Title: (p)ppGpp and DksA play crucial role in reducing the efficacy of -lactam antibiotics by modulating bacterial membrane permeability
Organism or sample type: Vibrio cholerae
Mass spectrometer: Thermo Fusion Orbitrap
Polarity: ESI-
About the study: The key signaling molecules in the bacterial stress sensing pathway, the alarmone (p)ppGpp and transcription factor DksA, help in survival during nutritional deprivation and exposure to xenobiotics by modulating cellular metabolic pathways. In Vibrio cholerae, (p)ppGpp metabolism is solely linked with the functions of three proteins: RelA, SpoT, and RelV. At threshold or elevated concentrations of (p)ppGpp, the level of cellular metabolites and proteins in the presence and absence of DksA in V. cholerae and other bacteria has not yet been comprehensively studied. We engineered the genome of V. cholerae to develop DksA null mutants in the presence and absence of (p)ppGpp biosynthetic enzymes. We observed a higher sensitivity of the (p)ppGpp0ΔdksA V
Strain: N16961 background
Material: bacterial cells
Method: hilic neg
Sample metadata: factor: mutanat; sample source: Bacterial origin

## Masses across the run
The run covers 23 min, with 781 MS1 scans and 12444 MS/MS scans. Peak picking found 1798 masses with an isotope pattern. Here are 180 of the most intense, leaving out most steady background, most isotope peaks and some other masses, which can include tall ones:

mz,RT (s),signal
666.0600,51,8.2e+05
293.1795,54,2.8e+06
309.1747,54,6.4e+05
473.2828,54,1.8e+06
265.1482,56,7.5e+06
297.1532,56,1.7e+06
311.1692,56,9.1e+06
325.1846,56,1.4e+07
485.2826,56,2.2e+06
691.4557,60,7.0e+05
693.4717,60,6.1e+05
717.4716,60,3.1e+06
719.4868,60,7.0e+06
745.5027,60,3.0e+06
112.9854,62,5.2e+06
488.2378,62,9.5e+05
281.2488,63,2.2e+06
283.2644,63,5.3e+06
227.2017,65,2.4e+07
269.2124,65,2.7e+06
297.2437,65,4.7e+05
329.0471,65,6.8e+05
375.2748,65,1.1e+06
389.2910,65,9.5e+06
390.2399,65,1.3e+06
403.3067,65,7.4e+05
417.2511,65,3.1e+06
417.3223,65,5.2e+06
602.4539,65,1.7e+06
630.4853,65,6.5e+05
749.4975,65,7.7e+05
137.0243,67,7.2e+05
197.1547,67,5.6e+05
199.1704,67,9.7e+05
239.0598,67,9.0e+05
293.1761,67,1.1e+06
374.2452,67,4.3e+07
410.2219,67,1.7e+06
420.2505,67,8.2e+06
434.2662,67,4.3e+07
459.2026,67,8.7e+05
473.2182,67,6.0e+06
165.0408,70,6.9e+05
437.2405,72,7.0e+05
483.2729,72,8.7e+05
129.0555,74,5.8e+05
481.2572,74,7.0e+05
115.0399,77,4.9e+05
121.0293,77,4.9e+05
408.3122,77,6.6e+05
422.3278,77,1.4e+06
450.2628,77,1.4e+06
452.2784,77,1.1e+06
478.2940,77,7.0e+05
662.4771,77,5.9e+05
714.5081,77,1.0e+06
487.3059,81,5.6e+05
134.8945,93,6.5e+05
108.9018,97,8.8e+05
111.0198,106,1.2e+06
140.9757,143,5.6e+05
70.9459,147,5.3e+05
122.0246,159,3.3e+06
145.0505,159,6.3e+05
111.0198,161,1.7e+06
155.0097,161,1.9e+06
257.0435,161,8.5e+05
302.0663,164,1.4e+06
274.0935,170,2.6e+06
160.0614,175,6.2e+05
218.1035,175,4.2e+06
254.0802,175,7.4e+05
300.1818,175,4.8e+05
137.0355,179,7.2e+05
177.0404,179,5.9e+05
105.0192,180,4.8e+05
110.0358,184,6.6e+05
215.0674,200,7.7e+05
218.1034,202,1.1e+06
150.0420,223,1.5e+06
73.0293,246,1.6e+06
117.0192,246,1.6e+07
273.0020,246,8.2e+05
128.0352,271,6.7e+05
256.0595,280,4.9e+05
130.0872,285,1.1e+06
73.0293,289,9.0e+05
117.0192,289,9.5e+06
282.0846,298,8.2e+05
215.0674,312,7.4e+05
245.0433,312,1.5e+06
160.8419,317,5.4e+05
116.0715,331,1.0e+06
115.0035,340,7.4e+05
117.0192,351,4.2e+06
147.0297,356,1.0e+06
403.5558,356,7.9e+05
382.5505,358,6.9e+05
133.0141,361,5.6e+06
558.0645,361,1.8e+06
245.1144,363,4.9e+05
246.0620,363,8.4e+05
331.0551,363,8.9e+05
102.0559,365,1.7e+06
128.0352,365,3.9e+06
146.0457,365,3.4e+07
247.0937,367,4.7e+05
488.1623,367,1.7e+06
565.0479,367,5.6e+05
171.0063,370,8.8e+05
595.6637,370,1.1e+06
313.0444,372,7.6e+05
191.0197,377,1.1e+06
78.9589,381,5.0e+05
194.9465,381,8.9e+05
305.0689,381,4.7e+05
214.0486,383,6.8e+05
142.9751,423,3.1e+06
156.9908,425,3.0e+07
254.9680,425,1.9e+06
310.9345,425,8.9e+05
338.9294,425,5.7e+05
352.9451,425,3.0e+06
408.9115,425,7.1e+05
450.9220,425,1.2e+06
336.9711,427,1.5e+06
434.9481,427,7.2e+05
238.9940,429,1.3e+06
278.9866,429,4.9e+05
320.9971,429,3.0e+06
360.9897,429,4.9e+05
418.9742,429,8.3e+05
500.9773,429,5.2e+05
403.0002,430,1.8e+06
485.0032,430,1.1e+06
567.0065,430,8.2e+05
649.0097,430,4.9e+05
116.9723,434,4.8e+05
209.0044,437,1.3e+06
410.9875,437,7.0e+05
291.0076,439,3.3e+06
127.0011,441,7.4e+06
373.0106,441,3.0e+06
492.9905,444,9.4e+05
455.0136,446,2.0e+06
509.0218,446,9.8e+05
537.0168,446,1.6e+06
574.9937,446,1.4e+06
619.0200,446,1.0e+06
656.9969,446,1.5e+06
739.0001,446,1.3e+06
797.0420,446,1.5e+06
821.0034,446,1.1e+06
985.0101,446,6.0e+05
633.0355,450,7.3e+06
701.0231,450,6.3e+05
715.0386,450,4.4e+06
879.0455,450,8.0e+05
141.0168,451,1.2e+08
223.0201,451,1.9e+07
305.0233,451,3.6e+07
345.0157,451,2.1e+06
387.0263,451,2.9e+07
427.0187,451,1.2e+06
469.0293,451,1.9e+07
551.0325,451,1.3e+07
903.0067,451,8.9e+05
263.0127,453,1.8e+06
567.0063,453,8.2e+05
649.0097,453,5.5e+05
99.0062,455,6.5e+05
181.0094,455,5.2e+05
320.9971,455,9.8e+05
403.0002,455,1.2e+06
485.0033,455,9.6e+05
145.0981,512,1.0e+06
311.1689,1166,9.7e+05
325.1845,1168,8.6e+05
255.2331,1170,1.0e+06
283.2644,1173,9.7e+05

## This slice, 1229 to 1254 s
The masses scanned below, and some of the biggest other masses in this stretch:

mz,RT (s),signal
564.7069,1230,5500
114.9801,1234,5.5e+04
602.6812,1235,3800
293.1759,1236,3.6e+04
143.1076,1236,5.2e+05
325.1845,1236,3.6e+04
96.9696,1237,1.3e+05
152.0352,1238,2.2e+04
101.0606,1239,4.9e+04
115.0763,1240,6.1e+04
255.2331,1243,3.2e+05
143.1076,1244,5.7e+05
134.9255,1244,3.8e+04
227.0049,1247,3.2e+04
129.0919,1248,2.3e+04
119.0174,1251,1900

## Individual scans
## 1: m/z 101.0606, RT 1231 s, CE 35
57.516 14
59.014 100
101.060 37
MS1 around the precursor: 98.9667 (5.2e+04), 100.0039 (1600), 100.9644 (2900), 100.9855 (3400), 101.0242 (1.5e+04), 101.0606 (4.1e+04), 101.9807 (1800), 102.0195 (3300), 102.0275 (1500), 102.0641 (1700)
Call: C5H9O2-; most likely C5H10O2 as [M-H]-. No structure assigned. This scan alone may not settle the call. Confidence 0.72.
Peak formulas, by exact mass:
59.014 C2H3O2- loss of C3H6
101.060 precursor
Structure candidates for C5H10O2 [M-H]-, most likely first:
Propyl acetate, CCCOC(C)=O (0.14)
Isopropyl acetate, CC(=O)OC(C)C (0.07)
Methyl butyrate, CCCC(=O)OC (0.04)
Tetrahydrofurfuryl alcohol, OCC1CCCO1 (0.04)
other (0.71)

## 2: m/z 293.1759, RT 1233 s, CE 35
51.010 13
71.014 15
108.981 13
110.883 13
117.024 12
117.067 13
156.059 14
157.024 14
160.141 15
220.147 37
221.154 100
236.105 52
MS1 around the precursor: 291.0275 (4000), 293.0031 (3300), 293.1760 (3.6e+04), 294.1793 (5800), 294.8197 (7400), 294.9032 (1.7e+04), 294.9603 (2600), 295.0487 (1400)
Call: Composition C17H25O4-; not identified further. This scan alone may not settle the call. Confidence 0.98.
Peak formulas, by exact mass:
71.014 C3H3O2-
220.147 C14H20O2-•
221.154 C14H21O2- loss of C3H4O2
236.105 C13H16O4-•

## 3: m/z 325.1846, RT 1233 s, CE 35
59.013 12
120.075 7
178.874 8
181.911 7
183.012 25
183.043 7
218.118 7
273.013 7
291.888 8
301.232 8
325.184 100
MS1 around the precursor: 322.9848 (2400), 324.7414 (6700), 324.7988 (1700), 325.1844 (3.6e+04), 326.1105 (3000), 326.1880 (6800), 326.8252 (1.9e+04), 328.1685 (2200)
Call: Composition C18H29O3S-; not identified further. This scan alone may not settle the call.

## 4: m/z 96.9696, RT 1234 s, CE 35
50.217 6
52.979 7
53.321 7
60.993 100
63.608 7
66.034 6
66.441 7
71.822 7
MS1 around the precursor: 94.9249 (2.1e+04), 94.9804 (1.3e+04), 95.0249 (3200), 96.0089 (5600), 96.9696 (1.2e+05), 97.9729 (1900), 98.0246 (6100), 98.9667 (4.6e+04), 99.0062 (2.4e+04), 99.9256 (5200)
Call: Tentative composition CH2ClO3-. This scan alone may not settle the call. Confidence 0.88.
Peak formulas, by exact mass:
52.979 H2ClO- loss of CO2
60.993 CHO3- loss of HCl
Structure candidates, most likely first:
Carbonic acid, O=C(O)O as [M+Cl]- (0.20)
chloromethanetriol, OC(O)(O)Cl as [M-H]- (0.09)
other (0.71)

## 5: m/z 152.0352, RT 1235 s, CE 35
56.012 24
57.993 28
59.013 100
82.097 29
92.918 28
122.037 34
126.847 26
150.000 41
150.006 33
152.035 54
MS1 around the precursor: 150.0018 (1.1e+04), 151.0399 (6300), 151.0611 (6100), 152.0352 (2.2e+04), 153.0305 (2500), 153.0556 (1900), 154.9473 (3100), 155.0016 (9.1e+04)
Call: C7H6NO3-; most likely C7H7NO3 as [M-H]-. No structure assigned.

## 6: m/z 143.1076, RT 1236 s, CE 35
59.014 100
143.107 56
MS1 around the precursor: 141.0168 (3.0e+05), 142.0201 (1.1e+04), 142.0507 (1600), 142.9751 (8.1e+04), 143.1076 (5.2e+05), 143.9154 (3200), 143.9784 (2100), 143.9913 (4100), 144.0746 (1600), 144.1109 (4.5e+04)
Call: C8H15O2-; most likely C8H16O2 as [M-H]-. No structure assigned. Confidence 0.75.
Peak formulas, by exact mass:
59.014 C2H3O2- loss of C6H12
143.107 precursor
Structure candidates for C8H16O2 [M-H]-, most likely first:
octanoate, CCCCCCCC(=O)O (0.03)
Hexyl acetate, CCCCCCOC(C)=O (0.03)
Valproic acid, CCCC(CCC)C(=O)O (0.03)
3,5-dimethylhexanoic acid, CC(C)CC(C)CC(=O)O (0.03)
5,5-dimethylhexanoic acid, CC(C)(C)CCCC(=O)O (0.03)
other (0.85)

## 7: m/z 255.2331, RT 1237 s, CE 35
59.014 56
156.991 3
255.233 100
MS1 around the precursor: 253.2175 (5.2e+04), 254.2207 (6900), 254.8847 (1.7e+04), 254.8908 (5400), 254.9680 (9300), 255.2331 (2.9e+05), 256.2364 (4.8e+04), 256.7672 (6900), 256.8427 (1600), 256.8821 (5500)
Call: Composition C16H31O2-; not identified further. Confidence 0.95.
Peak formulas, by exact mass:
59.014 C2H3O2-
255.233 precursor
Structure candidates for C16H32O2 [M-H]-, most likely first:
tetradecan-2-yl acetate, CCCCCCCCCCCCC(C)OC(C)=O (0.09)
Tetradecyl acetate, CCCCCCCCCCCCCCOC(C)=O (0.06)
tetradecan-6-yl acetate, CCCCCCCCC(CCCCC)OC(C)=O (0.05)
tetradecan-7-yl acetate, CCCCCCCC(CCCCCC)OC(C)=O (0.05)
other (0.75)

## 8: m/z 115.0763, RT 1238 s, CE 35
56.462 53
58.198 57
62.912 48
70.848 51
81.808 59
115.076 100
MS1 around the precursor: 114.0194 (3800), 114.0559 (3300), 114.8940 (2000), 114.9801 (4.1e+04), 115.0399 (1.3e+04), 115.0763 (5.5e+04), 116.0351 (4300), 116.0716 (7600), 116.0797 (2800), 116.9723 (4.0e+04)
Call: Composition C6H11O2-; not identified further. This scan alone may not settle the call. Much of the strong signal is not assigned to this ion. The spectrum may be mixed.

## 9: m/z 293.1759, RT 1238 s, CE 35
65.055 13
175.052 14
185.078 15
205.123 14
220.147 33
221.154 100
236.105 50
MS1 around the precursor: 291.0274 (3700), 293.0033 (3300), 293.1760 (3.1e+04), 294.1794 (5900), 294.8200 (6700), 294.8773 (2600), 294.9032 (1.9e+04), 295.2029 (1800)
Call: Precursor ion composition C17H25O4-; no structure assigned.
Peak formulas, by exact mass:
205.123 C13H17O2- loss of C4H8O2
220.147 C14H20O2-•
221.154 C14H21O2- loss of C3H4O2
236.105 C13H16O4-•

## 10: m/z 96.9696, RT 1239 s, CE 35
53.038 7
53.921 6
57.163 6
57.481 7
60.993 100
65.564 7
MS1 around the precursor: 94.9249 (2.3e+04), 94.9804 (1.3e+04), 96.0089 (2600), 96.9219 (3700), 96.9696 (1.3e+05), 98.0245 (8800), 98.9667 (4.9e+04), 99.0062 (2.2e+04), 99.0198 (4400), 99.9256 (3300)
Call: CH2ClO3-; most likely CH3ClO3 as [M-H]-. No structure assigned. This scan alone may not settle the call. Confidence 0.82.
Peak formulas, by exact mass:
60.993 CHO3- loss of HCl
Structure candidates, most likely first:
chloromethanetriol, OC(O)(O)Cl as [M-H]- (0.28)
Carbonic acid, O=C(O)O as [M+Cl]- (0.11)
other (0.61)

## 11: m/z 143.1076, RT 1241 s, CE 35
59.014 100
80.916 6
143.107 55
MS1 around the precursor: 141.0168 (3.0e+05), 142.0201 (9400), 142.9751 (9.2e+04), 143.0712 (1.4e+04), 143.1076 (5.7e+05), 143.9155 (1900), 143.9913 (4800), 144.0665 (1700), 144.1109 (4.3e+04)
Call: C8H15O2-; most likely C8H16O2 as [M-H]-. No structure assigned. Confidence 0.85.
Peak formulas, by exact mass:
59.014 C2H3O2- loss of C6H12
143.107 precursor
Structure candidates for C8H16O2 [M-H]-, most likely first:
octanoate, CCCCCCCC(=O)O (0.27)
Hexyl acetate, CCCCCCOC(C)=O (0.06)
other (0.67)

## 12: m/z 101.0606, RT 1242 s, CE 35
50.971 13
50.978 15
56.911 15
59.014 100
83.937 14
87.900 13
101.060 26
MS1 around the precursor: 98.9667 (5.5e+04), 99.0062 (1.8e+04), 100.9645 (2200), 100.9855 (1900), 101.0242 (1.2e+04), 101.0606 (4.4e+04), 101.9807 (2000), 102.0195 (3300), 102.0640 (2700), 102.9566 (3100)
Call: Tentative composition C5H9O2-. This scan alone may not settle the call. Confidence 0.90.
Peak formulas, by exact mass:
59.014 C2H3O2- loss of C3H6
101.060 precursor
Structure candidates for C5H10O2 [M-H]-, most likely first:
Propyl acetate, CCCOC(C)=O (0.16)
isovalerate, CC(C)CC(=O)O (0.13)
Isopropyl acetate, CC(=O)OC(C)C (0.10)
pent-4-ene-2,2-diol, C=CCC(C)(O)O (0.03)
other (0.58)

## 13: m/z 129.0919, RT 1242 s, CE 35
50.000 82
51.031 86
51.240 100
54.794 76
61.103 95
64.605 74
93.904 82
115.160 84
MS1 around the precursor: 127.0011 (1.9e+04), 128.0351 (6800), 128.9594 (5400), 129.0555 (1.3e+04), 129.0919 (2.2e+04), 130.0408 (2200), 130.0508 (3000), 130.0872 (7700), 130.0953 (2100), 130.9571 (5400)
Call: Tentative composition C7H13O2-. This scan alone may not settle the call. Much of the strong signal is not assigned to this ion.

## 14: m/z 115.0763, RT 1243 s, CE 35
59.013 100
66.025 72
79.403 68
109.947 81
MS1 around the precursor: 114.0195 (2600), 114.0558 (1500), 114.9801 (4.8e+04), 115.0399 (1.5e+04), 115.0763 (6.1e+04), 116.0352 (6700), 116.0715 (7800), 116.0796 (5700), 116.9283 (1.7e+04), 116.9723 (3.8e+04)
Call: Tentative composition C6H11O2-. Much of the strong signal is not assigned to this ion. The spectrum may be mixed.

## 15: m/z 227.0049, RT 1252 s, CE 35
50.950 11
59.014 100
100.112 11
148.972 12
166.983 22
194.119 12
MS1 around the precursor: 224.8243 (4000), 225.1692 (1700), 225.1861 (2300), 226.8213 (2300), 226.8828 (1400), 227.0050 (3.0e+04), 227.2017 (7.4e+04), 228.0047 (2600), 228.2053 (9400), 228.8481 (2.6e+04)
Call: Unknown. The spectrum may be mixed.

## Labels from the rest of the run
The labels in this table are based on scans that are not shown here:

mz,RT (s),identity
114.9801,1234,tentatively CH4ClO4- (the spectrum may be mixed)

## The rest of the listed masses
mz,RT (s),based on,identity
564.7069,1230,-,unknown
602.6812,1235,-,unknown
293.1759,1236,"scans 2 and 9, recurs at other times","probably C17H25O4- (perhaps background, or a peak's tail)"
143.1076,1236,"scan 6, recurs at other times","probably C8H16O2 [M-H]- (perhaps background, or a peak's tail)"
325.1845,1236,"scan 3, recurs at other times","probably C18H29O3S- (perhaps background, or a peak's tail)"
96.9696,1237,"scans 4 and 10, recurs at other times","probably CH3ClO3 [M-H]- (perhaps background, or a peak's tail)"
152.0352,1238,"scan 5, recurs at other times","probably C7H7NO3 [M-H]- (perhaps background, or a peak's tail)"
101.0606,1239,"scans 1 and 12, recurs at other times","probably C5H10O2 [M-H]- (perhaps background, or a peak's tail)"
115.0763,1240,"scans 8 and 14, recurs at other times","probably C6H11O2- (the spectrum may be mixed) (perhaps background, or a peak's tail)"
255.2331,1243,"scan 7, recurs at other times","C16H31O2- (perhaps background, or a peak's tail)"
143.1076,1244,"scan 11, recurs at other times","probably C8H16O2 [M-H]- (perhaps background, or a peak's tail)"
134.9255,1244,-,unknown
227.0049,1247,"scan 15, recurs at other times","unknown (perhaps background, or a peak's tail)"
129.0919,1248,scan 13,tentatively C7H13O2- (the spectrum may be mixed)
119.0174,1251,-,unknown